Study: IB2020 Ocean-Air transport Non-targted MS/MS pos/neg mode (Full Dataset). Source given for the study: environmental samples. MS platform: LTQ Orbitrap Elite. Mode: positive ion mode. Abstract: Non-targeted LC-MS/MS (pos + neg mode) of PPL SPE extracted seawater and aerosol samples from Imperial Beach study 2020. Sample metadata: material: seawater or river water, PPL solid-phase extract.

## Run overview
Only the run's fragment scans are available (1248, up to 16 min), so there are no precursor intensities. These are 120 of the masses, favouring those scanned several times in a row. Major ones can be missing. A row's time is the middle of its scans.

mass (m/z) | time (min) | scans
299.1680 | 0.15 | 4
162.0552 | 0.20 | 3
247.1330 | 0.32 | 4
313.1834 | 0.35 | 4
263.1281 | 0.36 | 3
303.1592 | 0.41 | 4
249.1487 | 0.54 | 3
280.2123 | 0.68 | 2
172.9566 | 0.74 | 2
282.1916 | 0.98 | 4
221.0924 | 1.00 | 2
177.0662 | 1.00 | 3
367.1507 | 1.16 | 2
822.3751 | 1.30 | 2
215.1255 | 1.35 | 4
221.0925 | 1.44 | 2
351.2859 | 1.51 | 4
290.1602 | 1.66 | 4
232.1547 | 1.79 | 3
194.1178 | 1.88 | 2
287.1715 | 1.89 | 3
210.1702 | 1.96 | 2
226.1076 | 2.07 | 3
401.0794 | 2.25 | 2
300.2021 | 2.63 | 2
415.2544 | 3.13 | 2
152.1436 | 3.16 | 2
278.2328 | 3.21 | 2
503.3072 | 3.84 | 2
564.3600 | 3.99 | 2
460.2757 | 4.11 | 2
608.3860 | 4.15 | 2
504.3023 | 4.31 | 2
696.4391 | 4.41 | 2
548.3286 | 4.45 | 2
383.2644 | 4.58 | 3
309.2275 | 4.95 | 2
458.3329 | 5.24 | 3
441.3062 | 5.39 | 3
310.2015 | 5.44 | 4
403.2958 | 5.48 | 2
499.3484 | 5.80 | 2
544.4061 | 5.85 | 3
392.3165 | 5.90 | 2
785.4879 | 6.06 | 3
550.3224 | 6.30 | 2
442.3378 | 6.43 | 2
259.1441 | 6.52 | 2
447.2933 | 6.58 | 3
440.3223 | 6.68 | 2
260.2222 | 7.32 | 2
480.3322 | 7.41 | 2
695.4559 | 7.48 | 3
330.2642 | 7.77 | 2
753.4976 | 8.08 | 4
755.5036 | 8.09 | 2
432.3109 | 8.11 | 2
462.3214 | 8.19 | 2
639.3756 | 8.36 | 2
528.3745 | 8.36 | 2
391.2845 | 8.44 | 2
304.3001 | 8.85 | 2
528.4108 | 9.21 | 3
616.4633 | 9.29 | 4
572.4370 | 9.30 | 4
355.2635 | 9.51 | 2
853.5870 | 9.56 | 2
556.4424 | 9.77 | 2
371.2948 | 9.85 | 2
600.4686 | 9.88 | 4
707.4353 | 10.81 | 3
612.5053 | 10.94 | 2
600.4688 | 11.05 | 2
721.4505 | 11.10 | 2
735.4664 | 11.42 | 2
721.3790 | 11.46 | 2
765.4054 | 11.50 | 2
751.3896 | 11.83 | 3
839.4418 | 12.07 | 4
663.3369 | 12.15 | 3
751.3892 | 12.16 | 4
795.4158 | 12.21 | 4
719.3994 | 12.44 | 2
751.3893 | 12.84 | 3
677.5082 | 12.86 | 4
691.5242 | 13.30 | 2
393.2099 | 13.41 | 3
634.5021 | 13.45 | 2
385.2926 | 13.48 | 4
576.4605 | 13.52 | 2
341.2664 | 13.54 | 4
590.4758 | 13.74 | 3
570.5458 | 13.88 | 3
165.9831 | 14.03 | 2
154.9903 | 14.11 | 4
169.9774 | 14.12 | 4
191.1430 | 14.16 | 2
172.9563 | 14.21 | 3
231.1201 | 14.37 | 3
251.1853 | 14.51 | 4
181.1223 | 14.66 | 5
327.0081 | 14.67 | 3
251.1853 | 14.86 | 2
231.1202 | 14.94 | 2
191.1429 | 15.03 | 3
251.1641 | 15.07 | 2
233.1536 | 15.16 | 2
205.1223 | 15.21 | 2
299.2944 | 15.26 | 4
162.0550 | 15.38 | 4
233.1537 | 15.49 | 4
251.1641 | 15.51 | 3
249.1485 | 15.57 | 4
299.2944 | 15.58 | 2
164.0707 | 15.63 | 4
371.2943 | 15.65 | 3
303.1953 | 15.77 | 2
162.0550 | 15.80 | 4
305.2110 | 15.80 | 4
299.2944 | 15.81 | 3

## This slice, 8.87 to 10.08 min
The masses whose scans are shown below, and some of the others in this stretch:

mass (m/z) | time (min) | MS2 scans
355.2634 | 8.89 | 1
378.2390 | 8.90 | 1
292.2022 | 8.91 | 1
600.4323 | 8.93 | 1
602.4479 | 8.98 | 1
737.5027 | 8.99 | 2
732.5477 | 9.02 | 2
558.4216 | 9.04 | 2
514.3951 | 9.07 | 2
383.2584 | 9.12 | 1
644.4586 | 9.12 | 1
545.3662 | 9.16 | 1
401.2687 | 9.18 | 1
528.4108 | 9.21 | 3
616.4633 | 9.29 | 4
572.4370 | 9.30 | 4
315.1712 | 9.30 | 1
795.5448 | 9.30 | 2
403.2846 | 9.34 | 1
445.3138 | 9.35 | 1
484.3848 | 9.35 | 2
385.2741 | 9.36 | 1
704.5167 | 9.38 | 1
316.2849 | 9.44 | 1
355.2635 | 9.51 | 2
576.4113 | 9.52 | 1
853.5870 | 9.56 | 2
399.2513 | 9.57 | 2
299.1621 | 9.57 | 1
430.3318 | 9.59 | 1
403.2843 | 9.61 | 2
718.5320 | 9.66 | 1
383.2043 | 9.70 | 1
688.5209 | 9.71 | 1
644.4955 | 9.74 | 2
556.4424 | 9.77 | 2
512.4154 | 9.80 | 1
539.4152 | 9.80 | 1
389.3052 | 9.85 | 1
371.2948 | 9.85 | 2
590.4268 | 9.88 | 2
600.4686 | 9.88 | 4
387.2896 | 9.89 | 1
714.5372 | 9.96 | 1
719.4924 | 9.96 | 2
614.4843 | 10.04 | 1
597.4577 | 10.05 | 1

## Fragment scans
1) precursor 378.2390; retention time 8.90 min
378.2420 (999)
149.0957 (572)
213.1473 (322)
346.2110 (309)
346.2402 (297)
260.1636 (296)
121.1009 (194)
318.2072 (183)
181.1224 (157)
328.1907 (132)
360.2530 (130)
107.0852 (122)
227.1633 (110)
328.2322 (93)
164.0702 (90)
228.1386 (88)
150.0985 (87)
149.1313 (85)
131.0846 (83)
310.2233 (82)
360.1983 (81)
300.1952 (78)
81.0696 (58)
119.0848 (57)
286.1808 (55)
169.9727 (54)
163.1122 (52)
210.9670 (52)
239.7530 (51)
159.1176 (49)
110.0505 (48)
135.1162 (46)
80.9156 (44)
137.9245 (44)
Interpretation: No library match. Tentative formulas, best first: C20H32N3O4+, score 0.38. Precursor loses CH4O to 346.2110. Low-mass fragments fit 149.0957 C10H13O+, 135.1162 C10H15+, 131.0846 C10H11+, 121.1009 C9H13+, 119.0848 C9H11+, 107.0852 C8H11+, 81.0696 C6H9+.

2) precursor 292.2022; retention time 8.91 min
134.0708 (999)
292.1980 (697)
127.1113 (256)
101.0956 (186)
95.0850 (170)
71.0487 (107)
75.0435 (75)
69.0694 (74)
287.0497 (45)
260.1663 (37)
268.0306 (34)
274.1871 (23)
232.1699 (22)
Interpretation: Tentative composition C16H26N3O2+.
Peak formulas, by exact mass: 292.1980 C16H26N3O2+ precursor; 134.0708 C7H8N3+; 127.1113 C8H15O+; 101.0956 C6H13O+; 95.0850 C7H11+; 75.0435 C3H7O2+; 71.0487 C4H7O+; 69.0694 C5H9+

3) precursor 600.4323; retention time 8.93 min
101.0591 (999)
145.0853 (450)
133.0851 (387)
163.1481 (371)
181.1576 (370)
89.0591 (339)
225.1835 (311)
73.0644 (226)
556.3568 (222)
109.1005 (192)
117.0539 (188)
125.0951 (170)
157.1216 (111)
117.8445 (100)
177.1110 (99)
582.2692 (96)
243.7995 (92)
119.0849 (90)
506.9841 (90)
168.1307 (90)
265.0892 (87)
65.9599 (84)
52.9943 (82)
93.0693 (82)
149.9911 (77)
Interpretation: Likely formula C29H58O11 ([M+NH4]+, ion C29H62NO11+).
Peak formulas, by exact mass: 225.1835 C14H25O2+; 181.1576 C12H21O+; 177.1110 C8H17O4+; 163.1481 C12H19+; 157.1216 C9H17O2+; 145.0853 C7H13O3+; 133.0851 C6H13O3+; 125.0951 C8H13O+; 119.0849 C9H11+; 117.0539 C5H9O3+; 109.1005 C8H13+; 101.0591 C5H9O2+; 93.0693 C7H9+; 89.0591 C4H9O2+; 73.0644 C4H9O+
Ranked candidates for C29H58O11 [M+NH4]+: COC(=O)CCCCCCCCCCCOCCOCCOCCOCCOCCOCCOCCOCCO (in silico) (13%); not listed (87%)

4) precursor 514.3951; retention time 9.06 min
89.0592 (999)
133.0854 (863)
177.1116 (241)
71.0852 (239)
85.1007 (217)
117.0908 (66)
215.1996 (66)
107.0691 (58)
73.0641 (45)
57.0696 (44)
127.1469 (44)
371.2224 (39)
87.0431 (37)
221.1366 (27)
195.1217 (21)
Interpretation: Likely formula C25H52O9 ([M+NH4]+, ion C25H56NO9+).
Peak formulas, by exact mass: 215.1996 C13H27O2+; 177.1116 C8H17O4+; 133.0854 C6H13O3+; 127.1469 C9H19+; 117.0908 C6H13O2+; 107.0691 C4H11O3+; 89.0592 C4H9O2+; 85.1007 C6H13+; 73.0641 C4H9O+; 71.0852 C5H11+; 57.0696 C4H9+
Ranked candidates for C25H52O9 [M+NH4]+: CCCCCCCCCOCCOCCOCCOCCOCCOCCOCCOCCO (46%); CC(C)CCCCCCOCCOCCOCCOCCOCCOCCOCCOCCO (in silico) (3%); not listed (51%)

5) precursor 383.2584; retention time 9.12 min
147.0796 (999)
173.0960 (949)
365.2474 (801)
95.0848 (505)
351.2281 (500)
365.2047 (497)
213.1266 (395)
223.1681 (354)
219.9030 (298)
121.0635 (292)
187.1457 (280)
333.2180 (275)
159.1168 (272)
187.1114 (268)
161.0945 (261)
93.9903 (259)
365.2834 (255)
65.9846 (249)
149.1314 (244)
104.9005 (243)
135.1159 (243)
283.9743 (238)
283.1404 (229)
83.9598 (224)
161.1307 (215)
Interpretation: Ion formula C25H35O3+; adduct and structure open.
Peak formulas, by exact mass: 223.1681 C14H23O2+; 213.1266 C15H17O+; 187.1114 C13H15O+; 173.0960 C12H13O+; 161.0945 C11H13O+; 159.1168 C12H15+; 149.1314 C11H17+; 147.0796 C10H11O+; 135.1159 C10H15+; 121.0635 C8H9O+; 95.0848 C7H11+
Ranked candidates: Ophiobolin A, CC(C)=CC1CC(C)C2(CCC3(C)CC4C(C(=O)CC4(C)O)C(C=O)=CCC32)O1 as [M+H-H2O]+ (7%); COC(=O)C=CC(C)C1CCC2C3CCC4=CC(=O)C=CC4(C)C3CCC12C as [M+H]+ (4%); C=C1C(=C)C2(C)C(=CC1=O)CCC1C2CCC2(C)C(CCC(=O)OC)CCC12 as [M+H]+ (3%); not listed (86%)

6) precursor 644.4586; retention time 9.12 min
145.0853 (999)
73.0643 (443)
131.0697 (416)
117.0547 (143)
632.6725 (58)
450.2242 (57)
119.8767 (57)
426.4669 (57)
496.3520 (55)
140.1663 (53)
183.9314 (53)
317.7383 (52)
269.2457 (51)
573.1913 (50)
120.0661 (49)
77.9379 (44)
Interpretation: Likely formula C31H62O12 ([M+NH4]+, ion C31H66NO12+).
Peak formulas, by exact mass: 269.2457 C17H33O2+; 145.0853 C7H13O3+; 131.0697 C6H11O3+; 117.0547 C5H9O3+; 73.0643 C4H9O+
Ranked candidates for C31H62O12 [M+NH4]+: CCCCCCCCOCCOCCOCCOCCOCCOCCOCCOCCOCCOCCC(=O)OCC (48%); not listed (52%)

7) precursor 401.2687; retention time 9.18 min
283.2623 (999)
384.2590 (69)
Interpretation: Ion formula C25H37O4+; adduct and structure open. This scan alone may not settle the call.

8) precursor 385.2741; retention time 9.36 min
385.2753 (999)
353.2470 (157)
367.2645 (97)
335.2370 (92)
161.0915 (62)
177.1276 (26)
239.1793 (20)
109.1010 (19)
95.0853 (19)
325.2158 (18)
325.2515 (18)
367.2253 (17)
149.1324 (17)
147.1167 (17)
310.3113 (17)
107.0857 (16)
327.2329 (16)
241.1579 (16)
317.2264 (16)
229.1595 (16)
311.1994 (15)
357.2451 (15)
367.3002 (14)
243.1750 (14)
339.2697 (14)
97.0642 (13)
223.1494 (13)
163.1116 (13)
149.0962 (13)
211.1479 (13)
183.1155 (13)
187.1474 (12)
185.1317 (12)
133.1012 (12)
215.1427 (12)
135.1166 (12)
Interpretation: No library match. No confident formula. Precursor loses CH4O to 353.2470, C2H4O2 to 325.2515. Low-mass fragments fit 163.1116 C11H15O+, 161.0915 C6H13N2O3+, 149.1324 C11H17+, 147.1167 C11H15+, 135.1166 C10H15+, 109.1010 C8H13+, 97.0642 C6H9O+, 95.0853 C7H11+.

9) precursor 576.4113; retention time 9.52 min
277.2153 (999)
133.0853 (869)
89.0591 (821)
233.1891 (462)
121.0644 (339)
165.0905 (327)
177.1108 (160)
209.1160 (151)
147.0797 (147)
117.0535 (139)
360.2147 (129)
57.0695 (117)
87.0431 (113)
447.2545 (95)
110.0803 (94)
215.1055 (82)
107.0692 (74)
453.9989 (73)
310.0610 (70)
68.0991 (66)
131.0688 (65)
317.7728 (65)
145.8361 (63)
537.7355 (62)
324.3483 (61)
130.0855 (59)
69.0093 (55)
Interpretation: Ion formula C30H58NO9+; adduct and structure open.
Peak formulas, by exact mass: 277.2153 C18H29O2+; 233.1891 C16H25O+; 215.1055 C14H15O2+; 209.1160 C12H17O3+; 177.1108 C8H17O4+; 165.0905 C10H13O2+; 147.0797 C10H11O+; 133.0853 C6H13O3+; 131.0688 C6H11O3+; 121.0644 C8H9O+; 117.0535 C5H9O3+; 107.0692 C4H11O3+; 89.0591 C4H9O2+; 87.0431 C4H7O2+; 57.0695 C4H9+

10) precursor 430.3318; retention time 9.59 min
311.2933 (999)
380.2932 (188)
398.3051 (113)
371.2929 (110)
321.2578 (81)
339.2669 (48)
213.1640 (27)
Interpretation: Ion formula C27H44NO3+; adduct and structure open.
Peak formulas, by exact mass: 380.2932 C26H38NO+; 371.2929 C25H39O2+ (C2H5NO lost); 339.2669 C24H35O+ (C3H9NO2 lost); 311.2933 C20H39O2+

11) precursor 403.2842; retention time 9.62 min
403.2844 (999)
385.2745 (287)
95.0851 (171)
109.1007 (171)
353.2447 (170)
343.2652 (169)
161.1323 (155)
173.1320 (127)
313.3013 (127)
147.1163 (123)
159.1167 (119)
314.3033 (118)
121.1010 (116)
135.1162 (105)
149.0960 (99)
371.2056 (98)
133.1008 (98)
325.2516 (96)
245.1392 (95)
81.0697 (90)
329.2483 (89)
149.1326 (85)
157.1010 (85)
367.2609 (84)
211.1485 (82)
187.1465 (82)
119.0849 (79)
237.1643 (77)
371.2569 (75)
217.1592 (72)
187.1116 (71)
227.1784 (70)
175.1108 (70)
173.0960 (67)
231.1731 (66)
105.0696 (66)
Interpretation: Ion formula C25H39O4+; adduct and structure open.
Peak formulas, by exact mass: 403.2844 C25H39O4+ precursor; 371.2569 C24H35O3+ (CH4O lost); 367.2609 C25H35O2+ (2 H2O lost); 325.2516 C23H33O+ (C2H6O3 lost); 231.1731 C16H23O+; 227.1784 C17H23+; 187.1465 C14H19+; 187.1116 C13H15O+; 175.1108 C12H15O+; 173.1320 C13H17+; 173.0960 C12H13O+; 161.1323 C12H17+; 159.1167 C12H15+; 157.1010 C12H13+; 149.1326 C11H17+; 149.0960 C10H13O+; 147.1163 C11H15+; 135.1162 C10H15+; 133.1008 C10H13+; 121.1010 C9H13+; 119.0849 C9H11+; 109.1007 C8H13+; 105.0696 C8H9+; 95.0851 C7H11+; 81.0697 C6H9+

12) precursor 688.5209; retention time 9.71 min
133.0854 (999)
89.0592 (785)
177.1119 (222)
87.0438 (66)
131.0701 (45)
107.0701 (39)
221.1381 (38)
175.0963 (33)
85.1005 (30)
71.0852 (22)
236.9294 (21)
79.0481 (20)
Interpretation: Likely formula C34H70O12 ([M+NH4]+, ion C34H74NO12+).
Peak formulas, by exact mass: 177.1119 C8H17O4+; 133.0854 C6H13O3+; 131.0701 C6H11O3+; 89.0592 C4H9O2+; 87.0438 C4H7O2+
Ranked candidates for C34H70O12 [M+NH4]+: CCCCCCCCCCCCOCCOCCOCCOCCOCCOCCOCCOCCOCCOCCOCCO (36%); CCCCCCCCCCC(C)OCCOCCOCCOCCOCCOCCOCCOCCOCCOCCOCCO (in silico) (4%); not listed (60%)

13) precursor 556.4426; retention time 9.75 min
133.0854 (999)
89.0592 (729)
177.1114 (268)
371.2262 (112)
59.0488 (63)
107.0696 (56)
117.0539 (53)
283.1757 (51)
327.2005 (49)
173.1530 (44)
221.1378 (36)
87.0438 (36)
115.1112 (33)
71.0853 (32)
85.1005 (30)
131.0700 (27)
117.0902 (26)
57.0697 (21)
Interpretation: Tentatively Octaethylene glycol monododecyl ether, CCCCCCCCCCCCOCCOCCOCCOCCOCCOCCOCCOCCO or a related isomer (C28H58O9, [M+NH4]+).
Peak formulas, by exact mass: 371.2262 C16H35O9+; 327.2005 C14H31O8+; 177.1114 C8H17O4+; 173.1530 C10H21O2+; 133.0854 C6H13O3+; 117.0539 C5H9O3+; 107.0696 C4H11O3+; 89.0592 C4H9O2+; 59.0488 C3H7O+

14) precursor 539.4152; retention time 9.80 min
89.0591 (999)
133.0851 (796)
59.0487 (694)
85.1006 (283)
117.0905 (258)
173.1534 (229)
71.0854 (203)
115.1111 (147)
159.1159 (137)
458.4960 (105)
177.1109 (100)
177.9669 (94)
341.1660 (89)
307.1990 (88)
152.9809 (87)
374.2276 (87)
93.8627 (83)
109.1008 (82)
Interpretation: Elutes with scan 13, and together they fit one molecule, C28H58O9, as [M+NH4]+ there and [M+H]+ here. So this ion is probably C28H59O9+.
Peak formulas, by exact mass: 177.1109 C8H17O4+; 173.1534 C10H21O2+; 159.1159 C12H15+; 133.0851 C6H13O3+; 117.0905 C6H13O2+; 115.1111 C7H15O+; 109.1008 C8H13+; 89.0591 C4H9O2+; 85.1006 C6H13+; 71.0854 C5H11+; 59.0487 C3H7O+

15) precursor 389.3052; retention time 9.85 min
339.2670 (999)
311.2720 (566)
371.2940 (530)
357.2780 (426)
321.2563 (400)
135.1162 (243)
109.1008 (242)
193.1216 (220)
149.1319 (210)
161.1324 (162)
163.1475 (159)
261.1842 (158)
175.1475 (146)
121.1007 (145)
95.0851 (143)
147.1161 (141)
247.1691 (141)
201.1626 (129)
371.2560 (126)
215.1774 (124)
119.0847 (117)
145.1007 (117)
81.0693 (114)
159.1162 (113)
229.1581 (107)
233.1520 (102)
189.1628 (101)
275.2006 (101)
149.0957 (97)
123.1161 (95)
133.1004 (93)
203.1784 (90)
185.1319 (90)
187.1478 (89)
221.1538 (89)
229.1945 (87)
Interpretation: Ion formula C25H41O3+; adduct and structure open.
Peak formulas, by exact mass: 371.2940 C25H39O2+ (H2O lost); 357.2780 C24H37O2+ (CH4O lost); 339.2670 C24H35O+; 321.2563 C24H33+; 311.2720 C23H35+ (C2H6O3 lost); 261.1842 C17H25O2+; 247.1691 C16H23O2+; 233.1520 C15H21O2+; 229.1945 C17H25+; 229.1581 C16H21O+; 203.1784 C15H23+; 201.1626 C15H21+; 193.1216 C12H17O2+; 189.1628 C14H21+; 187.1478 C14H19+; 185.1319 C14H17+; 175.1475 C13H19+; 163.1475 C12H19+; 161.1324 C12H17+; 159.1162 C12H15+; 149.1319 C11H17+; 149.0957 C10H13O+; 147.1161 C11H15+; 145.1007 C11H13+; 135.1162 C10H15+; 133.1004 C10H13+; 123.1161 C9H15+; 121.1007 C9H13+; 119.0847 C9H11+; 109.1008 C8H13+; 95.0851 C7H11+; 81.0693 C6H9+

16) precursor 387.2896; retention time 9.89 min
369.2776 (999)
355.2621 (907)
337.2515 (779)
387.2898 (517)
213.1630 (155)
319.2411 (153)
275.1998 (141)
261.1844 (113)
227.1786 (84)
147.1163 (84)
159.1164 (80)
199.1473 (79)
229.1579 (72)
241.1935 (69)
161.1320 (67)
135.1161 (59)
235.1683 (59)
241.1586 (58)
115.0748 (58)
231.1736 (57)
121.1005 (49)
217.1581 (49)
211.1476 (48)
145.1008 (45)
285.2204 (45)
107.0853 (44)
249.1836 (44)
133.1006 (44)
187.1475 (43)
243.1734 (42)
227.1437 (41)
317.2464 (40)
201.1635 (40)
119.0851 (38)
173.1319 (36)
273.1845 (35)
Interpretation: Tentatively Cholic Acid, Methyl Ester, COC(=O)CCC(C)C1CCC2C3C(O)CC4CC(O)CCC4(C)C3CC(O)C12C or a related isomer (C25H42O5, [M+H-2H2O]+).
Peak formulas, by exact mass: 387.2898 C25H39O3+ precursor; 369.2776 C25H37O2+ (H2O lost); 355.2621 C24H35O2+ (CH4O lost); 337.2515 C24H33O+; 319.2411 C24H31+; 317.2464 C21H33O2+ (C4H6O lost); 285.2204 C20H29O+; 275.1998 C18H27O2+; 261.1844 C17H25O2+; 249.1836 C16H25O2+; 243.1734 C17H23O+; 241.1935 C18H25+; 241.1586 C17H21O+; 235.1683 C15H23O2+; 231.1736 C16H23O+; 229.1579 C16H21O+; 227.1786 C17H23+; 217.1581 C15H21O+; 213.1630 C16H21+; 211.1476 C16H19+; 199.1473 C15H19+; 187.1475 C14H19+; 161.1320 C12H17+; 159.1164 C12H15+; 147.1163 C11H15+; 145.1008 C11H13+; 135.1161 C10H15+; 133.1006 C10H13+; 121.1005 C9H13+; 115.0748 C6H11O2+; 107.0853 C8H11+

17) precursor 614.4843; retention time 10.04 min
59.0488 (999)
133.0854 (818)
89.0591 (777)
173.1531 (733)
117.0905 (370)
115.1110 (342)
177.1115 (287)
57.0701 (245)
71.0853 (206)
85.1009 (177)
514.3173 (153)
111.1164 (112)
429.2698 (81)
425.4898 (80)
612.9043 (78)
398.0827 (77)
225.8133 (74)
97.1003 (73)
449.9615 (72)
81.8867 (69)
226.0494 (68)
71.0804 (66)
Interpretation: Tentatively CCCCCCCCCCCCCOCCOCCOCCOCCOCCOCCOCCOCCOCCO or a related isomer (C31H64O10, [M+NH4]+). Class: Organooxygen compounds.
Peak formulas, by exact mass: 177.1115 C8H17O4+; 173.1531 C10H21O2+; 133.0854 C6H13O3+; 117.0905 C6H13O2+; 115.1110 C7H15O+; 111.1164 C8H15+; 97.1003 C7H13+; 89.0591 C4H9O2+; 85.1009 C6H13+; 71.0853 C5H11+; 59.0488 C3H7O+; 57.0701 C4H9+
Ranked candidates for C31H64O10 [M+NH4]+: CCCCCCCCCCCCCOCCOCCOCCOCCOCCOCCOCCOCCOCCO (9%); CCCCCCCCCCOCC(C)OCC(C)OCC(C)OCCOCCOCCOCCOCCOCCO (7%); CCCCCCCOCC(C)OCC(C)OCC(C)OCC(C)OCC(C)OCC(C)OCCOCCOCCO (in silico) (5%); not listed (79%)

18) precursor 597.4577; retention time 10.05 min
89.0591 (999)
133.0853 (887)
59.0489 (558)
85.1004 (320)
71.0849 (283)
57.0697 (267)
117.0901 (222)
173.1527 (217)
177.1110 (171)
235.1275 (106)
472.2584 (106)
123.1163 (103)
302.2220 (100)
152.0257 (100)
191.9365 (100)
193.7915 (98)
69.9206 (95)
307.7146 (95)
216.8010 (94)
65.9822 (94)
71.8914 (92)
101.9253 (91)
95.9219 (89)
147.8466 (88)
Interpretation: Elutes with scan 17, and together they fit one molecule, C31H64O10, as [M+NH4]+ there and [M+H]+ here. The ion is then C31H65O10+.
Peak formulas, by exact mass: 302.2220 C20H30O2+•; 177.1110 C8H17O4+; 173.1527 C10H21O2+; 133.0853 C6H13O3+; 123.1163 C9H15+; 117.0901 C6H13O2+; 89.0591 C4H9O2+; 85.1004 C6H13+; 71.0849 C5H11+; 59.0489 C3H7O+; 57.0697 C4H9+
Ranked candidates for C31H64O10 [M+H]+: CCCCCCCCCCCCCOCCOCCOCCOCCOCCOCCOCCOCCOCCO (17%); CCCCCCCCCCCOCC(C)OCC(C)OCCOCCOCCOCCOCCOCCOCCO (4%); CCCCCCCCCCOCC(C)OCC(C)OCC(C)OCCOCCOCCOCCOCCOCCO (3%); CCCCCCCCCCCCOCC(C)OCCOCCOCCOCCOCCOCCOCCOCCO (in silico) (3%); not listed (73%)

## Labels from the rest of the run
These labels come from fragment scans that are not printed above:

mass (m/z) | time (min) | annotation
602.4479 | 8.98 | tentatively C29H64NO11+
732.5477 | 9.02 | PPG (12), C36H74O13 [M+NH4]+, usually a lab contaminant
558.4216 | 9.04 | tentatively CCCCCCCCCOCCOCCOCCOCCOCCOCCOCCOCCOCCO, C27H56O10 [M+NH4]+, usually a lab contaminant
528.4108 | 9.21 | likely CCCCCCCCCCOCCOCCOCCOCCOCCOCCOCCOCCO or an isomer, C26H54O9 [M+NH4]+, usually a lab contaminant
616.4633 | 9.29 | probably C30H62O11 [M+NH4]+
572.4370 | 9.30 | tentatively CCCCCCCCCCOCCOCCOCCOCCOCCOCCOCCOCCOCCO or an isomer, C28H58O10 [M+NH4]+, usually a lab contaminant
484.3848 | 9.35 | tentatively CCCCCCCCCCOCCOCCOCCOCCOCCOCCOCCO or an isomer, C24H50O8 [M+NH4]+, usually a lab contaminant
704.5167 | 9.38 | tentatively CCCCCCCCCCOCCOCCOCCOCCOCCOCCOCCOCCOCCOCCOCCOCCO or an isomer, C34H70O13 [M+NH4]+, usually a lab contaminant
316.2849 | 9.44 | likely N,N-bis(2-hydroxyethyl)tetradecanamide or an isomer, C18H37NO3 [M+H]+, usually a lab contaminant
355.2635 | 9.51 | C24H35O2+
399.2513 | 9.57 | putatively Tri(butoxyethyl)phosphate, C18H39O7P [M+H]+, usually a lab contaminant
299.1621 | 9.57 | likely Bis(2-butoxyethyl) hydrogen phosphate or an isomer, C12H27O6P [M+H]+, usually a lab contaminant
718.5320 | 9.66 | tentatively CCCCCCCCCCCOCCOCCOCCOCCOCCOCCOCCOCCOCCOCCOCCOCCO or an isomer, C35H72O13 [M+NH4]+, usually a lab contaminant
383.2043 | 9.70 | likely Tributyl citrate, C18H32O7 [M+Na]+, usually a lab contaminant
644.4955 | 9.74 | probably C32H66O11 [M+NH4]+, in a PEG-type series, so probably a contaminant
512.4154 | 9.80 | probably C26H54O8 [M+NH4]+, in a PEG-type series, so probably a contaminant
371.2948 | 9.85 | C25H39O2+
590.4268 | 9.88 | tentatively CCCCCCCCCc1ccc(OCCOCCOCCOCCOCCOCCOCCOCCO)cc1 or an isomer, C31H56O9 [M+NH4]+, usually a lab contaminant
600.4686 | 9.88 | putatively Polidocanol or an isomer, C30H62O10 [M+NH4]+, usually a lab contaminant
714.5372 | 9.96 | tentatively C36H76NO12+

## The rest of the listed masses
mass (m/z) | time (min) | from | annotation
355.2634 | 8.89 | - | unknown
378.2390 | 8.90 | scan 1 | unknown
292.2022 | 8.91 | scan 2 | tentatively C16H26N3O2+
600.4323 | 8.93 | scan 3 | probably C29H58O11 [M+NH4]+
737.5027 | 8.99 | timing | probably [M+Na]+ of the molecule that gives 732.5477 (PPG (12)), usually a lab contaminant
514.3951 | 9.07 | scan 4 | probably C25H52O9 [M+NH4]+
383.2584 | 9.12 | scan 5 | C25H35O3+
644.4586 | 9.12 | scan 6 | probably C31H62O12 [M+NH4]+
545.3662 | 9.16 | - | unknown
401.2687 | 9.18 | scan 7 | probably C25H37O4+
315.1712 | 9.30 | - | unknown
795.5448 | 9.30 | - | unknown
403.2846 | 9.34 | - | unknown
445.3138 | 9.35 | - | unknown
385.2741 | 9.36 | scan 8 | unknown
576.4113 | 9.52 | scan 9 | C30H58NO9+
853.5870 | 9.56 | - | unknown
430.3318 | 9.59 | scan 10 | C27H44NO3+
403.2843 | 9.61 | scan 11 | C25H39O4+
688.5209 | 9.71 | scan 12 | probably C34H70O12 [M+NH4]+, in a PEG-type series, so probably a contaminant
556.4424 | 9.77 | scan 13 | tentatively Octaethylene glycol monododecyl ether or an isomer, C28H58O9 [M+NH4]+, usually a lab contaminant
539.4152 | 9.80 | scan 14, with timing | probably [M+H]+ of the molecule that gives 556.4424 (tentatively Octaethylene glycol monododecyl ether or an isomer), usually a lab contaminant
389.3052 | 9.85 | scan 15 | C25H41O3+
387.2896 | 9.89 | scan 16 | tentatively Cholic Acid, Methyl Ester or an isomer, C25H42O5 [M+H-2H2O]+
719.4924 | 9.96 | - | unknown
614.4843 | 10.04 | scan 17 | tentatively CCCCCCCCCCCCCOCCOCCOCCOCCOCCOCCOCCOCCOCCO or an isomer, C31H64O10 [M+NH4]+, usually a lab contaminant
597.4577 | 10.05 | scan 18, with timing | probably [M+H]+ of the molecule that gives 614.4843 (tentatively CCCCCCCCCCCCCOCCOCCOCCOCCOCCOCCOCCOCCOCCO or an isomer), usually a lab contaminant

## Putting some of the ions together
- At 9.02 min, 2 masses probably come from one molecule, PPG (12) (C36H74O13), usually a lab contaminant: 732.5477 [M+NH4]+ and 737.5027 [M+Na]+.
- At 9.77 min, 2 masses probably come from one molecule, tentatively Octaethylene glycol monododecyl ether or an isomer (C28H58O9), usually a lab contaminant: 556.4424 [M+NH4]+ and 539.4152 [M+H]+.
- At 10.04 min, 2 masses probably come from one molecule, tentatively CCCCCCCCCCCCCOCCOCCOCCOCCOCCOCCOCCOCCOCCO or an isomer (C31H64O10), usually a lab contaminant: 614.4843 [M+NH4]+ and 597.4577 [M+H]+.